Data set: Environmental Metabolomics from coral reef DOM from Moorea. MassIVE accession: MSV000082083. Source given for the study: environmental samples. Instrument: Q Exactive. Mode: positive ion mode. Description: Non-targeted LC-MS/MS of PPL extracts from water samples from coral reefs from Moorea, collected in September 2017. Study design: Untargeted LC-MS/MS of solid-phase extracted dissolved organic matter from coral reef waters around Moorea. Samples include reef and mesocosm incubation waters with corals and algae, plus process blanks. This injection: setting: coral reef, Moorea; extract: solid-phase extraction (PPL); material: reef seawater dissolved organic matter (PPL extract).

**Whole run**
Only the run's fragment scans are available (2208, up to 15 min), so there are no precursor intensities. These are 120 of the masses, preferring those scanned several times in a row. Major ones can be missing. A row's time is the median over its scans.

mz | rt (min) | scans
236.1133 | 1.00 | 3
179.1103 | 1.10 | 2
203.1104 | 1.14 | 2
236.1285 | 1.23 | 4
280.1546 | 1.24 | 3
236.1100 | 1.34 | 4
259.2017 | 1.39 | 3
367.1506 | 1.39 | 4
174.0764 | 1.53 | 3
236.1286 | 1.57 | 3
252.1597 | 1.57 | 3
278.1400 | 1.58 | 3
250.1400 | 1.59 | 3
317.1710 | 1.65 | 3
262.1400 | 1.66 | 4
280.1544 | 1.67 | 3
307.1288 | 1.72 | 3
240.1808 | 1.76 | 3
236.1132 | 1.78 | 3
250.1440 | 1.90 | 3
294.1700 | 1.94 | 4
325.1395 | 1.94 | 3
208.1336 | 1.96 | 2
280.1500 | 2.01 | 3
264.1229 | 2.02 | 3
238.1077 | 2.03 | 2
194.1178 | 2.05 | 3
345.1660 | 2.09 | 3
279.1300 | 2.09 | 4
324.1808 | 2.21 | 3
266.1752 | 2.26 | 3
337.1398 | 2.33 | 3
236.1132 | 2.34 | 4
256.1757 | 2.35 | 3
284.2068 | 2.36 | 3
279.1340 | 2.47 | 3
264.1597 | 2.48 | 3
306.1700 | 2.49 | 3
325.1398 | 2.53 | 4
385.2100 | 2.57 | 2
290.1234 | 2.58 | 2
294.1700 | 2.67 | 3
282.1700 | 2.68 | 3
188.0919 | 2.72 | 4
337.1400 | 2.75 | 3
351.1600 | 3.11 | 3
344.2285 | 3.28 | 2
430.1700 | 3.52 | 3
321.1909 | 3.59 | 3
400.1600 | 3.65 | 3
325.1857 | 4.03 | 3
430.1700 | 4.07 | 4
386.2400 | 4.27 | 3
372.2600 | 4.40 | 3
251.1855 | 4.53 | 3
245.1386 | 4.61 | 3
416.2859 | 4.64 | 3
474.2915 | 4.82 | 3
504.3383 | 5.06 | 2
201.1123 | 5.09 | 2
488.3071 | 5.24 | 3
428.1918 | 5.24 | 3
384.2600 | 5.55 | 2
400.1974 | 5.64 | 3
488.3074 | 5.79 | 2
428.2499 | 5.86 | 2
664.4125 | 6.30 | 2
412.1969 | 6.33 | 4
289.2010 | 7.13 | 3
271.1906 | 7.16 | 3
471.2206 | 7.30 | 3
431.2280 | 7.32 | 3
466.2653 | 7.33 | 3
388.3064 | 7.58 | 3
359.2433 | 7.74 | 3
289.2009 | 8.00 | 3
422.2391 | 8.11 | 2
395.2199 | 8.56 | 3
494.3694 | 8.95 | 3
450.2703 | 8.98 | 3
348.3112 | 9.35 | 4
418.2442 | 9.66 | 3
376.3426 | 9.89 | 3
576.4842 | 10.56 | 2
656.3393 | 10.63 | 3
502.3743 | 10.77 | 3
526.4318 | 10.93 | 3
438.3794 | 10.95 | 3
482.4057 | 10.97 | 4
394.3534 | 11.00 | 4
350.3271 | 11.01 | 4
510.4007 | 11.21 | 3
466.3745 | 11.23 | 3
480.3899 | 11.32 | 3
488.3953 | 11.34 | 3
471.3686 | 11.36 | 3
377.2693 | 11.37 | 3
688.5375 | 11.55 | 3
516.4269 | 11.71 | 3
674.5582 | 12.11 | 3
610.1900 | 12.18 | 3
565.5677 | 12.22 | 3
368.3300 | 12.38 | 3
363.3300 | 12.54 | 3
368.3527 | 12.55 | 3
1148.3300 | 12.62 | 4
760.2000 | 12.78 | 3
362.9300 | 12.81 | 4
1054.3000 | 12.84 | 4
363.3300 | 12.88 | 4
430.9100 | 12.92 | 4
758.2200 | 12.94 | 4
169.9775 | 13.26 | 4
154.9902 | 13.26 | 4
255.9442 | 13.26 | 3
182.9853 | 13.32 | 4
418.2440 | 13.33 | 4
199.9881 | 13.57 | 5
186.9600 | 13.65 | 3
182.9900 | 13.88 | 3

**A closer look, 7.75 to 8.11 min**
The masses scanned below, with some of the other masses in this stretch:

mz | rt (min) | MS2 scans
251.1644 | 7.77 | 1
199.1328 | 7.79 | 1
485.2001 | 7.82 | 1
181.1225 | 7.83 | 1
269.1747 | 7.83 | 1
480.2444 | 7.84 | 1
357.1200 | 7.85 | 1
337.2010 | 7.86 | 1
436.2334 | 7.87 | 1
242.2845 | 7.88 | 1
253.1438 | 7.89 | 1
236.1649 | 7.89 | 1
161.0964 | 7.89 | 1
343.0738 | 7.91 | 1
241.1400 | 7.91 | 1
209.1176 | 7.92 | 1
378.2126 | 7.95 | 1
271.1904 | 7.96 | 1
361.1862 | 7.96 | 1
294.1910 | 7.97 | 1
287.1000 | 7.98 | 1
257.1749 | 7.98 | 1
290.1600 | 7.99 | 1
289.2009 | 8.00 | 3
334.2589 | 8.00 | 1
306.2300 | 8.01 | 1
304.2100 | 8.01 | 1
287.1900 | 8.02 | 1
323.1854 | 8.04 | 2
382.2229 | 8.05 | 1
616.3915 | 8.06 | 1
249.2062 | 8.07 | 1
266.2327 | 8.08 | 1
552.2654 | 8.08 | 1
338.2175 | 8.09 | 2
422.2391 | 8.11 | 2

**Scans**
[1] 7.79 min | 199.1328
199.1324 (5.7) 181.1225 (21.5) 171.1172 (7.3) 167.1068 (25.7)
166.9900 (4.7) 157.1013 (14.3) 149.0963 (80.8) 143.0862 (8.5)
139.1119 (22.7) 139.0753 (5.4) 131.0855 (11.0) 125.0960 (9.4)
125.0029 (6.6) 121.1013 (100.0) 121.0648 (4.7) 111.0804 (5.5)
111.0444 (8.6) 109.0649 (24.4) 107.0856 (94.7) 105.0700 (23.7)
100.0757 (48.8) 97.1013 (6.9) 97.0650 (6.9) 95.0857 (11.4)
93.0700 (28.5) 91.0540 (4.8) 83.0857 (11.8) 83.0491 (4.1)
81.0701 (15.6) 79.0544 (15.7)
C11H19O3+; most likely C11H18O3 as [M+H]+. No structure assigned. (p = 0.85).
Fragment ions: 79.0544: C6H7+ (loss of C5H12O3) | 81.0701: C6H9+ (loss of C5H10O3) | 83.0491: C5H7O+ (loss of C6H12O2) | 83.0857: C6H11+ (loss of C5H8O3) | 91.0540: C7H7+ | 93.0700: C7H9+ (loss of C4H10O3) | 95.0857: C7H11+ (loss of C4H8O3) | 97.0650: C6H9O+ (loss of C5H10O2) | 97.1013: C7H13+ (loss of C4H6O3) | 105.0700: C8H9+ | 107.0856: C8H11+ (loss of C3H8O3) | 109.0649: C7H9O+ (loss of C4H10O2) | 111.0444: C6H7O2+ (loss of C5H12O) | 111.0804: C7H11O+ (loss of C4H8O2) | 121.0648: C8H9O+ | 121.1013: C9H13+ (loss of C2H6O3) | 125.0960: C8H13O+ (loss of C3H6O2) | 131.0855: C10H11+ | 139.0753: C8H11O2+ (loss of C3H8O) | 139.1119: C9H15O+ (loss of C2H4O2) | 149.0963: C10H13O+ | 167.1068: C10H15O2+ (loss of CH4O) | 181.1225: C11H17O2+ (loss of H2O) | 199.1324: C11H19O3+ precursor

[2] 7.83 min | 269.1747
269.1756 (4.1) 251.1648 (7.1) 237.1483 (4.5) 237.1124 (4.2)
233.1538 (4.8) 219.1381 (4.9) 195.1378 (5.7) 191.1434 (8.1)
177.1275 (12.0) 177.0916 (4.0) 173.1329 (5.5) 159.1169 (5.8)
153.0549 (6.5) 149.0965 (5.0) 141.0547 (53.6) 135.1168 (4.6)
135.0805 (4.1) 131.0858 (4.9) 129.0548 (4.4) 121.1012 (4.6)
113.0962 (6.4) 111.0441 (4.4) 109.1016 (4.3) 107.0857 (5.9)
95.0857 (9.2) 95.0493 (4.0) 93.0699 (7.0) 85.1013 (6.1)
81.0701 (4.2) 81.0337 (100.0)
Ion formula C15H25O4+; adduct and structure open. (p = 0.97).
Fragment ions: 81.0337: C5H5O+ (loss of C10H20O3) | 81.0701: C6H9+ (loss of C9H16O4) | 85.1013: C6H13+ (loss of C9H12O4) | 93.0699: C7H9+ (loss of C8H16O4) | 95.0493: C6H7O+ (loss of C9H18O3) | 95.0857: C7H11+ (loss of C8H14O4) | 107.0857: C8H11+ (loss of C7H14O4) | 109.1016: C8H13+ (loss of C7H12O4) | 111.0441: C6H7O2+ (loss of C9H18O2) | 113.0962: C7H13O+ (loss of C8H12O3) | 121.1012: C9H13+ (loss of C6H12O4) | 129.0548: C6H9O3+ (loss of C9H16O) | 131.0858: C10H11+ | 135.0805: C9H11O+ (loss of C6H14O3) | 135.1168: C10H15+ (loss of C5H10O4) | 141.0547: C7H9O3+ (loss of C8H16O) | 149.0965: C10H13O+ (loss of C5H12O3) | 153.0549: C8H9O3+ (loss of C7H16O) | 159.1169: C12H15+ | 173.1329: C13H17+ | 177.1275: C12H17O+ (loss of C3H8O3) | 191.1434: C13H19O+ (loss of C2H6O3) | 195.1378: C12H19O2+ (loss of C3H6O2) | 219.1381: C14H19O2+ | 233.1538: C15H21O2+ (loss of 2 H2O) | 237.1483: C14H21O3+ (loss of CH4O) | 251.1648: C15H23O3+ (loss of H2O) | 269.1756: C15H25O4+ precursor

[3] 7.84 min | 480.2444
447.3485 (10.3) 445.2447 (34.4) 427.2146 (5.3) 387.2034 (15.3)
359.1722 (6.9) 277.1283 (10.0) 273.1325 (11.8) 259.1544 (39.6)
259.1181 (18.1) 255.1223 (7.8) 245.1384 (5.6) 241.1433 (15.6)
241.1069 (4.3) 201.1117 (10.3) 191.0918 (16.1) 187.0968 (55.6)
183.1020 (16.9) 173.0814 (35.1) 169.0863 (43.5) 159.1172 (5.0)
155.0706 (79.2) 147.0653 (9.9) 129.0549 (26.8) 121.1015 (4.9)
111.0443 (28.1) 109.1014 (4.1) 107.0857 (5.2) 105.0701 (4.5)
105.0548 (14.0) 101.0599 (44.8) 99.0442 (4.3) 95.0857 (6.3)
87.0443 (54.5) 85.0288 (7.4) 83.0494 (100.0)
C21H38NO11+; most likely C21H34O11 as [M+NH4]+. No structure assigned. (p = 0.96). Class: Carboxylic acids and derivatives.
Fragment ions: 83.0494: C5H7O+ | 85.0288: C4H5O2+ | 87.0443: C4H7O2+ | 95.0857: C7H11+ | 99.0442: C5H7O2+ | 101.0599: C5H9O2+ | 105.0548: C4H9O3+ | 105.0701: C8H9+ | 107.0857: C8H11+ | 109.1014: C8H13+ | 111.0443: C6H7O2+ | 121.1015: C9H13+ | 129.0549: C6H9O3+ | 147.0653: C6H11O4+ | 155.0706: C8H11O3+ | 159.1172: C12H15+ | 169.0863: C9H13O3+ | 173.0814: C8H13O4+ | 183.1020: C10H15O3+ | 187.0968: C9H15O4+ | 191.0918: C8H15O5+ | 201.1117: C10H17O4+ | 241.1069: C12H17O5+ | 241.1433: C13H21O4+ | 245.1384: C12H21O5+ | 255.1223: C13H19O5+ | 259.1181: C12H19O6+ | 259.1544: C13H23O5+ | 277.1283: C12H21O7+

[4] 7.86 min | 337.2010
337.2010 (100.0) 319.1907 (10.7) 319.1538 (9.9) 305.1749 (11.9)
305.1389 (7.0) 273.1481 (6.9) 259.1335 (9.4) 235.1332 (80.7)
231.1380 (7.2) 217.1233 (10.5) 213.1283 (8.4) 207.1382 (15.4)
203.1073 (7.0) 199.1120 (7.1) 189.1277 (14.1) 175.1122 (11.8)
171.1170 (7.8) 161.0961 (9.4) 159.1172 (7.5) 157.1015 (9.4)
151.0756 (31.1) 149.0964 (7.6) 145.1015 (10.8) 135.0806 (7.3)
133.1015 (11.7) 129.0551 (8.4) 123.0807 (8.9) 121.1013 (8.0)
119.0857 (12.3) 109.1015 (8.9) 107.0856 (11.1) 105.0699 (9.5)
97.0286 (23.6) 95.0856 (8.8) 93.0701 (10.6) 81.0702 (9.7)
Ion formula C19H29O5+; adduct and structure open. (p = 1.00).
Fragment ions: 81.0702: C6H9+ | 93.0701: C7H9+ | 95.0856: C7H11+ | 97.0286: C5H5O2+ | 105.0699: C8H9+ | 107.0856: C8H11+ | 109.1015: C8H13+ | 119.0857: C9H11+ | 121.1013: C9H13+ | 123.0807: C8H11O+ | 129.0551: C6H9O3+ | 133.1015: C10H13+ | 135.0806: C9H11O+ | 145.1015: C11H13+ (loss of C8H16O5) | 149.0964: C10H13O+ (loss of C9H16O4) | 151.0756: C9H11O2+ (loss of C10H18O3) | 157.1015: C12H13+ (loss of C7H16O5) | 159.1172: C12H15+ (loss of C7H14O5) | 161.0961: C11H13O+ (loss of C8H16O4) | 171.1170: C13H15+ (loss of C6H14O5) | 175.1122: C12H15O+ (loss of C7H14O4) | 189.1277: C13H17O+ (loss of C6H12O4) | 203.1073: C13H15O2+ (loss of C6H14O3) | 207.1382: C13H19O2+ (loss of C6H10O3) | 217.1233: C14H17O2+ (loss of C5H12O3) | 231.1380: C15H19O2+ (loss of C4H10O3) | 235.1332: C14H19O3+ (loss of C5H10O2) | 259.1335: C16H19O3+ | 273.1481: C17H21O3+ | 305.1749: C18H25O4+ (loss of CH4O) | 319.1907: C19H27O4+ (loss of H2O) | 337.2010: C19H29O5+ precursor

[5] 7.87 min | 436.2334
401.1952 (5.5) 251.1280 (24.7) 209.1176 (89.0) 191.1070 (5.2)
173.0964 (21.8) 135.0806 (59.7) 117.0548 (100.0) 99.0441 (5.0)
C23H34NO7+; most likely C23H30O7 as [M+NH4]+. No structure assigned. (p = 0.99). Class: Benzene and substituted derivatives.
Ranked candidates for C23H30O7 [M+NH4]+: 20% CC(=O)OCC(O)COc1ccc(C(C)(C)c2ccc(OCC(O)CO)cc2)cc1 (in silico) | 4% CC(=O)OC(CO)COc1ccc(C(C)(C)c2ccc(OCC(O)CO)cc2)cc1 (in silico) | 76% not listed
Fragment ions: 99.0441: C5H7O2+ | 117.0548: C5H9O3+ | 135.0806: C9H11O+ | 173.0964: C12H13O+ | 191.1070: C12H15O2+ | 209.1176: C12H17O3+ | 251.1280: C14H19O4+ (loss of C9H15NO3) | 401.1952: C23H29O6+ (loss of H2O + NH3)

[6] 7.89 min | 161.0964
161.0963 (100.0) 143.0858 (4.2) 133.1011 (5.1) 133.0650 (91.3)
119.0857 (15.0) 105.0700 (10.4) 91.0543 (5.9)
Ion formula C11H13O+; adduct and structure open. (p = 1.00).
Fragment ions: 91.0543: C7H7+ (loss of C4H6O) | 105.0700: C8H9+ (loss of C3H4O) | 119.0857: C9H11+ (loss of C2H2O) | 133.0650: C9H9O+ (loss of C2H4) | 133.1011: C10H13+ (loss of CO) | 143.0858: C11H11+ (loss of H2O) | 161.0963: C11H13O+ precursor

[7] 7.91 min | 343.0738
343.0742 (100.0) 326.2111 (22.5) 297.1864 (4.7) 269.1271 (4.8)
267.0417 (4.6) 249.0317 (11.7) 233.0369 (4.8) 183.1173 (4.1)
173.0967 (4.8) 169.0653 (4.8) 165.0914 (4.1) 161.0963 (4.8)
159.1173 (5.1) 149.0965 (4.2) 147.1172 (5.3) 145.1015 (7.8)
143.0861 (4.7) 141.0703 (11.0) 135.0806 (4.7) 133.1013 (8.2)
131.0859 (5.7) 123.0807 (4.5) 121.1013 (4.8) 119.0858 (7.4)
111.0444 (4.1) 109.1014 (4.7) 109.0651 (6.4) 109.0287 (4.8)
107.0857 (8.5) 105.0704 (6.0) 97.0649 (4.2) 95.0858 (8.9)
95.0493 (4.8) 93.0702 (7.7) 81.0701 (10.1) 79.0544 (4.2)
Fragments with one fitting formula: 145.1015 C11H13+, 143.0861 C11H11+, 141.0703 C11H9+, 135.0806 C9H11O+, 133.1013 C10H13+, 131.0859 C10H11+, 123.0807 C8H11O+, 121.1013 C9H13+, 119.0858 C9H11+, 111.0444 C6H7O2+, 109.1014 C8H13+, 109.0651 C7H9O+, 109.0287 C6H5O2+, 107.0857 C8H11+, 105.0704 C8H9+, 97.0649 C6H9O+, 95.0858 C7H11+, 95.0493 C6H7O+, 93.0702 C7H9+, 81.0701 C6H9+, 79.0544 C6H7+. No confident formula. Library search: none.

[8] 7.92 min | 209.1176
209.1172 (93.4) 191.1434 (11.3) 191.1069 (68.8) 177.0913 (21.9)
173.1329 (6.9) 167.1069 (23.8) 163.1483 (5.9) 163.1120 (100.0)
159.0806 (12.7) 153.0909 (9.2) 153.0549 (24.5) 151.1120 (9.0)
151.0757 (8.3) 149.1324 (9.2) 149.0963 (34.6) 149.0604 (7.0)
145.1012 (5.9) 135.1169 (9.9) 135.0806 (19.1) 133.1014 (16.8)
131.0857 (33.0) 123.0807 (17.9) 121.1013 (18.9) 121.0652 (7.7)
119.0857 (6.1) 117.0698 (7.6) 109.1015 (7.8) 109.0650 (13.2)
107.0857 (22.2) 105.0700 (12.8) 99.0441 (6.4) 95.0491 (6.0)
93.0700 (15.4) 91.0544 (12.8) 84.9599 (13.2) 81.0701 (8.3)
Ion formula C12H17O3+; adduct and structure open. (p = 1.00).
Fragment ions: 81.0701: C6H9+ (loss of C6H8O3) | 91.0544: C7H7+ (loss of C5H10O3) | 93.0700: C7H9+ (loss of C5H8O3) | 95.0491: C6H7O+ (loss of C6H10O2) | 99.0441: C5H7O2+ (loss of C7H10O) | 105.0700: C8H9+ (loss of C4H8O3) | 107.0857: C8H11+ (loss of C4H6O3) | 109.0650: C7H9O+ (loss of C5H8O2) | 109.1015: C8H13+ (loss of C4H4O3) | 117.0698: C9H9+ (loss of C3H8O3) | 119.0857: C9H11+ (loss of C3H6O3) | 121.0652: C8H9O+ (loss of C4H8O2) | 121.1013: C9H13+ (loss of C3H4O3) | 123.0807: C8H11O+ (loss of C4H6O2) | 131.0857: C10H11+ (loss of C2H6O3) | 133.1014: C10H13+ (loss of C2H4O3) | 135.0806: C9H11O+ (loss of C3H6O2) | 135.1169: C10H15+ (loss of C2H2O3) | 145.1012: C11H13+ (loss of CH2O2 + H2O) | 149.0604: C9H9O2+ (loss of C3H8O) | 149.0963: C10H13O+ (loss of C2H4O2) | 151.0757: C9H11O2+ (loss of C3H6O) | 151.1120: C10H15O+ (loss of C2H2O2) | 153.0549: C8H9O3+ (loss of C4H8) | 153.0909: C9H13O2+ (loss of C3H4O) | 159.0806: C11H11O+ | 163.1120: C11H15O+ (loss of CH2O2) | 167.1069: C10H15O2+ (loss of C2H2O) | 177.0913: C11H13O2+ (loss of CH4O) | 191.1069: C12H15O2+ (loss of H2O) | 209.1172: C12H17O3+ precursor

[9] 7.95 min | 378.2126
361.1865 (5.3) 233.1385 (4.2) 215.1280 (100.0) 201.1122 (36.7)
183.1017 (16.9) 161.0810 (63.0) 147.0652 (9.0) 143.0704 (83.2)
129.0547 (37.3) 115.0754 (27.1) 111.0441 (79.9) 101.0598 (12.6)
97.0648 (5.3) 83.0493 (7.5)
C17H32NO8+; most likely C17H28O8 as [M+NH4]+. No structure assigned. (p = 1.00). Class: Carboxylic acids and derivatives.
Ranked candidates for C17H28O8 [M+NH4]+: 7% COC(=O)CCCCC(=O)OCCCCOC(=O)CCCCC(=O)O (in silico) | 4% O=C(O)CCCCCC(=O)OCCCCOC(=O)CCCCC(=O)O (in silico) | 89% not listed
Fragment ions: 83.0493: C5H7O+ | 97.0648: C6H9O+ | 101.0598: C5H9O2+ | 111.0441: C6H7O2+ | 115.0754: C6H11O2+ | 129.0547: C6H9O3+ | 143.0704: C7H11O3+ | 147.0652: C6H11O4+ | 161.0810: C7H13O4+ | 183.1017: C10H15O3+ (loss of C7H17NO5) | 201.1122: C10H17O4+ (loss of C7H15NO4) | 215.1280: C11H19O4+ (loss of C6H13NO4) | 233.1385: C11H21O5+ (loss of C6H11NO3) | 361.1865: C17H29O8+ (loss of NH3)

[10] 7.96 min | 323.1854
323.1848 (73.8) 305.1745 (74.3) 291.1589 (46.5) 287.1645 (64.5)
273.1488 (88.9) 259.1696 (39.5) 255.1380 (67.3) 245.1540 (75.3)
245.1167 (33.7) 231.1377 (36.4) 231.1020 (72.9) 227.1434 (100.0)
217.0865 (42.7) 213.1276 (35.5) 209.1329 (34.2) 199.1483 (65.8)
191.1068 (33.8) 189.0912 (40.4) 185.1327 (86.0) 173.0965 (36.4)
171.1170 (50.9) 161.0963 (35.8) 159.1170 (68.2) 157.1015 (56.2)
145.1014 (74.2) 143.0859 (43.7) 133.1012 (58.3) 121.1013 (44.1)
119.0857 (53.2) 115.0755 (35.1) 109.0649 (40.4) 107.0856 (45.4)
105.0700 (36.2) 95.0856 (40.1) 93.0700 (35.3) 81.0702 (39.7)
C18H27O5+; most likely C18H26O5 as [M+H]+. No structure assigned. (p = 0.88).
Fragment ions: 81.0702: C6H9+ | 93.0700: C7H9+ | 95.0856: C7H11+ | 105.0700: C8H9+ | 107.0856: C8H11+ | 109.0649: C7H9O+ | 115.0755: C6H11O2+ | 119.0857: C9H11+ | 121.1013: C9H13+ | 133.1012: C10H13+ (loss of C8H14O5) | 143.0859: C11H11+ (loss of C7H16O5) | 145.1014: C11H13+ (loss of C7H14O5) | 157.1015: C12H13+ (loss of C6H14O5) | 159.1170: C12H15+ (loss of C6H12O5) | 161.0963: C11H13O+ (loss of C7H14O4) | 171.1170: C13H15+ (loss of C5H12O5) | 173.0965: C12H13O+ (loss of C6H14O4) | 185.1327: C14H17+ (loss of C4H10O5) | 189.0912: C12H13O2+ (loss of C6H14O3) | 191.1068: C12H15O2+ (loss of C6H12O3) | 199.1483: C15H19+ (loss of C3H8O5) | 209.1329: C16H17+ | 213.1276: C15H17O+ | 227.1434: C16H19O+ | 231.1377: C15H19O2+ (loss of C3H8O3) | 245.1167: C15H17O3+ | 245.1540: C16H21O2+ (loss of C2H6O3) | 255.1380: C17H19O2+ | 259.1696: C17H23O2+ (loss of CH2O2 + H2O) | 273.1488: C17H21O3+ | 287.1645: C18H23O3+ (loss of 2 H2O) | 291.1589: C17H23O4+ (loss of CH4O) | 305.1745: C18H25O4+ (loss of H2O) | 323.1848: C18H27O5+ precursor

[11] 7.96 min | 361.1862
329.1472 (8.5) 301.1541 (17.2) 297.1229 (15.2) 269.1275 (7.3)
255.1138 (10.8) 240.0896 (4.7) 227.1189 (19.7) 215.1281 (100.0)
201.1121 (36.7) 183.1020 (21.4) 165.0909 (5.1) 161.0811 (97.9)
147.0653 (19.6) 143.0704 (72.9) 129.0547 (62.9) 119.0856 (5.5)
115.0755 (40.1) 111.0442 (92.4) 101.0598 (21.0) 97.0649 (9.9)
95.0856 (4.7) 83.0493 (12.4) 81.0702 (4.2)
Comes out with scan 9, and together they fit one molecule, C17H28O8, as [M+NH4]+ there and [M+H]+ here. That would make the ion C17H29O8+.
Fragment ions: 81.0702: C6H9+ | 83.0493: C5H7O+ | 95.0856: C7H11+ | 97.0649: C6H9O+ | 101.0598: C5H9O2+ | 111.0442: C6H7O2+ | 115.0755: C6H11O2+ | 119.0856: C9H11+ | 129.0547: C6H9O3+ | 143.0704: C7H11O3+ | 147.0653: C6H11O4+ | 161.0811: C7H13O4+ | 165.0909: C10H13O2+ (loss of C7H16O6) | 183.1020: C10H15O3+ (loss of C7H14O5) | 201.1121: C10H17O4+ (loss of C7H12O4) | 215.1281: C11H19O4+ (loss of C6H10O4)

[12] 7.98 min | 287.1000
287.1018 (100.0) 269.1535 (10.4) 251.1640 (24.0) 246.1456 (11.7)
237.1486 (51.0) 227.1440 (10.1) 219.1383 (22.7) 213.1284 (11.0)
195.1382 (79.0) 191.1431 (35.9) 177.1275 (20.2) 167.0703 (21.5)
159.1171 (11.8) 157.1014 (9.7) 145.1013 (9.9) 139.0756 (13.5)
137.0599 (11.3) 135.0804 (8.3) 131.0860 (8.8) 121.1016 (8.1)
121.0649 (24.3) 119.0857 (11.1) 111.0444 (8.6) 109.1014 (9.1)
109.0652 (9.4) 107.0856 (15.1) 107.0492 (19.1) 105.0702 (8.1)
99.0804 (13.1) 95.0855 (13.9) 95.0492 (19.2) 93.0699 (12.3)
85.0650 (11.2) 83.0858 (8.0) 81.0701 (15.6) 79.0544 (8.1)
Fragments with one fitting formula: 139.0756 C8H11O2+, 137.0599 C8H9O2+, 135.0804 C9H11O+, 131.0860 C10H11+, 121.1016 C9H13+, 121.0649 C8H9O+, 119.0857 C9H11+, 111.0444 C6H7O2+, 109.1014 C8H13+, 109.0652 C7H9O+, 107.0856 C8H11+, 107.0492 C7H7O+, 105.0702 C8H9+, 99.0804 C6H11O+, 95.0855 C7H11+, 95.0492 C6H7O+, 93.0699 C7H9+, 85.0650 C5H9O+, 83.0858 C6H11+, 81.0701 C6H9+, 79.0544 C6H7+. No confident formula. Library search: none.

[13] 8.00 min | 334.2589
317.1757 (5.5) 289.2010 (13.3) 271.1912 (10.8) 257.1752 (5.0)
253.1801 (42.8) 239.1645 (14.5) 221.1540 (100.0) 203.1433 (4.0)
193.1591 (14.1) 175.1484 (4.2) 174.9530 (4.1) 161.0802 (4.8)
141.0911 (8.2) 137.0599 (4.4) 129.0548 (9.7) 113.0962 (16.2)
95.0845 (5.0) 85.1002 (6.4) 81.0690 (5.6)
C17H36NO5+; most likely C17H32O5 as [M+NH4]+. No structure assigned. (p = 0.91).
Fragment ions: 81.0690: C6H9+ | 113.0962: C7H13O+ | 129.0548: C6H9O3+ | 137.0599: C8H9O2+ | 141.0911: C8H13O2+ | 161.0802: C7H13O4+ (loss of C10H23NO) | 175.1484: C13H19+ | 203.1433: C14H19O+ | 221.1540: C14H21O2+ | 239.1645: C14H23O3+ | 253.1801: C15H25O3+ | 257.1752: C14H25O4+ | 271.1912: C15H27O4+ | 289.2010: C15H29O5+ (loss of C2H7N)

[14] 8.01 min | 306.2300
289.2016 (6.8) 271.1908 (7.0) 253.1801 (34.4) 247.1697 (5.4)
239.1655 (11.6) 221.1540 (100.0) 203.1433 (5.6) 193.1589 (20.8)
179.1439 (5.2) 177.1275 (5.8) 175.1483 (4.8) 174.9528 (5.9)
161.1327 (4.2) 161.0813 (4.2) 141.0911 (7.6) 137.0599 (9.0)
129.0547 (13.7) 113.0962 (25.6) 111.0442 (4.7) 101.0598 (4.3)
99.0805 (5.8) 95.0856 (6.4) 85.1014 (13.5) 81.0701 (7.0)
Fragments with one fitting formula: 113.0962 C7H13O+, 99.0805 C6H11O+, 95.0856 C7H11+, 85.1014 C6H13+, 81.0701 C6H9+. No confident formula. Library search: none.

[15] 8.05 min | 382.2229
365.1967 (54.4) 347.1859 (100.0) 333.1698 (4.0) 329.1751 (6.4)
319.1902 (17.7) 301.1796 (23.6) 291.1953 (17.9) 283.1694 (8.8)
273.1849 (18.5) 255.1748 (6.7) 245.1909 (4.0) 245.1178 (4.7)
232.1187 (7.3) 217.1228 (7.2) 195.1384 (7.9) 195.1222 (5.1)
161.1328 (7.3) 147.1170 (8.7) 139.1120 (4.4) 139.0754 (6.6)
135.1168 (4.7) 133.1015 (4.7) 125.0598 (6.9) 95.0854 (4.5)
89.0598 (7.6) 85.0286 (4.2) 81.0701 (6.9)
C20H32NO6+; most likely C20H28O6 as [M+NH4]+. No structure assigned. (p = 0.98).
Fragment ions: 81.0701: C6H9+ | 85.0286: C4H5O2+ | 89.0598: C4H9O2+ | 95.0854: C7H11+ | 125.0598: C7H9O2+ | 133.1015: C10H13+ | 135.1168: C10H15+ | 139.0754: C8H11O2+ | 139.1120: C9H15O+ | 147.1170: C11H15+ | 161.1328: C12H17+ | 195.1222: C8H19O5+ (loss of C12H13NO) | 195.1384: C12H19O2+ (loss of C8H13NO4) | 217.1228: C14H17O2+ (loss of C6H15NO4) | 232.1187: C10H18NO5+ (loss of C10H14O) | 245.1909: C17H25O+ (loss of C3H7NO5) | 255.1748: C18H23O+ | 273.1849: C18H25O2+ (loss of C2H7NO4) | 283.1694: C19H23O2+ | 291.1953: C18H27O3+ (loss of C2H5NO3) | 301.1796: C19H25O3+ | 319.1902: C19H27O4+ (loss of CH5NO2) | 329.1751: C20H25O4+ (loss of 2 H2O + NH3) | 333.1698: C19H25O5+ | 347.1859: C20H27O5+ (loss of H2O + NH3) | 365.1967: C20H29O6+ (loss of NH3)

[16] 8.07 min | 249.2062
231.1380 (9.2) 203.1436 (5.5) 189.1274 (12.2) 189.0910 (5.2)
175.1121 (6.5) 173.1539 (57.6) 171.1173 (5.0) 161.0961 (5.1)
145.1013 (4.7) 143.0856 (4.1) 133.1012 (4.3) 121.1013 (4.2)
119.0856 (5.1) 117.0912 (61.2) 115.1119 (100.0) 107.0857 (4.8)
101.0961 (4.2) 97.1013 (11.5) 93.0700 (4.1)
C13H29O4+; most likely C13H28O4 as [M+H]+. No structure assigned. (p = 0.99). Class: Organooxygen compounds.
Fragment ions: 93.0700: C7H9+ | 97.1013: C7H13+ | 101.0961: C6H13O+ (loss of C7H16O3) | 107.0857: C8H11+ | 115.1119: C7H15O+ (loss of C6H14O3) | 117.0912: C6H13O2+ (loss of C7H16O2) | 119.0856: C9H11+ | 121.1013: C9H13+ | 133.1012: C10H13+ | 173.1539: C10H21O2+ (loss of C3H8O2)

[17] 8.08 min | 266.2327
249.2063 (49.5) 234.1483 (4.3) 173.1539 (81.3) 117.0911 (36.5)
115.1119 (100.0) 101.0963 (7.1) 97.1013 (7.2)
Elutes with scan 16, and the two masses fit one molecule, C13H28O4, as [M+H]+ there and [M+NH4]+ here. [M+NH4]+ of C13H28O4, probably Tri(propylene glycol) butyl ether, CCCCOCC(C)OCC(C)OCC(C)O. (p = 0.71). Class: Organooxygen compounds.
Ranked candidates for C13H28O4 [M+NH4]+: 71% Tri(propylene glycol) butyl ether, CCCCOCC(C)OCC(C)OCC(C)O | 8% 3-[3-(3-butoxypropoxy)propoxy]propan-1-ol, CCCCOCCCOCCCOCCCO | 21% not listed
Fragment ions: 97.1013: C7H13+ | 101.0963: C6H13O+ | 115.1119: C7H15O+ (piece *C(C)COCCCC) | 117.0911: C6H13O2+ (piece *CC(C)OCC(C)O) | 173.1539: C10H21O2+ (piece *C(C)COC(C)COCCCC) | 249.2063: C13H29O4+ (loss of NH3)

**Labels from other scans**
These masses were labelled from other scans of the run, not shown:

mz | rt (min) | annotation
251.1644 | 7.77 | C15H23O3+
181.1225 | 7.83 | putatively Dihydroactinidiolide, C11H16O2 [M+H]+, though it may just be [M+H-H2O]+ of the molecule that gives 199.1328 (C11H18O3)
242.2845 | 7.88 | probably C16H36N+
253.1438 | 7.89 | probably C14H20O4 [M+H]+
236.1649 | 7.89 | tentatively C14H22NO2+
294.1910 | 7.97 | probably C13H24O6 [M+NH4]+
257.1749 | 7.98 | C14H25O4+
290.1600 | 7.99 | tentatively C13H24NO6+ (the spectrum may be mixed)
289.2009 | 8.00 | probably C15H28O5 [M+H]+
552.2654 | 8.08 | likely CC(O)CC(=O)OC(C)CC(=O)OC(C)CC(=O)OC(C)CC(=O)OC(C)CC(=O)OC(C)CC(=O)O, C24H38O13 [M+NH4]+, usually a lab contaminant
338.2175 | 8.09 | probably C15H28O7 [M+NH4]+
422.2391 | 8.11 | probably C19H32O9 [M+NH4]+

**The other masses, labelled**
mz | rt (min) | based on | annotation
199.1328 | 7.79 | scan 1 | probably C11H18O3 [M+H]+
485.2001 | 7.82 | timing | probably [M+Na]+ of the molecule that gives 480.2444 (C21H34O11)
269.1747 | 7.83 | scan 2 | C15H25O4+
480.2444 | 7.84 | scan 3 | probably C21H34O11 [M+NH4]+
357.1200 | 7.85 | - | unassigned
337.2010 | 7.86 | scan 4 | C19H29O5+
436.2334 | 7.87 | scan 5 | probably C23H30O7 [M+NH4]+
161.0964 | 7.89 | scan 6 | C11H13O+
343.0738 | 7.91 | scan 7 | unassigned
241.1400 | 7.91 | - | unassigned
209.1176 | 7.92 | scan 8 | C12H17O3+
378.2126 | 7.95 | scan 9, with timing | probably [M+NH4]+ of the molecule that gives 361.1862 (C17H28O8)
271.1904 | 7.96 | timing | probably [M+H-H2O]+ of the molecule that gives 289.2009 (C15H28O5)
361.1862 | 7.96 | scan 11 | probably C17H28O8 [M+H]+
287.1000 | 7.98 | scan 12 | unassigned
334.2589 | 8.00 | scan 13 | probably C17H32O5 [M+NH4]+
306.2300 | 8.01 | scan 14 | unassigned
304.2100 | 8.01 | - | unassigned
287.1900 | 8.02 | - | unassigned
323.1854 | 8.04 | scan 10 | probably C18H26O5 [M+H]+
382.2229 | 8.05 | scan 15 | probably C20H28O6 [M+NH4]+
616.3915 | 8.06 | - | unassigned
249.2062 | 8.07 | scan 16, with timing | probably [M+H]+ of the molecule that gives 266.2327 (likely Tri(propylene glycol) butyl ether), usually a lab contaminant
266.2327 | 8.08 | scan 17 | likely Tri(propylene glycol) butyl ether, C13H28O4 [M+NH4]+, usually a lab contaminant

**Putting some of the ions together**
- At 7.84 min, 2 masses probably come from one molecule, C21H34O11: 480.2444 [M+NH4]+ and 485.2001 [M+Na]+.
- At 7.96 min, 2 masses probably come from one molecule, C17H28O8: 361.1862 [M+H]+ and 378.2126 [M+NH4]+.
- At 8.00 min, 2 masses probably come from one molecule, C15H28O5: 289.2009 [M+H]+ and 271.1904 [M+H-H2O]+.
- At 8.08 min, 2 masses probably come from one molecule, likely Tri(propylene glycol) butyl ether (C13H28O4), usually a lab contaminant: 266.2327 [M+NH4]+ and 249.2062 [M+H]+.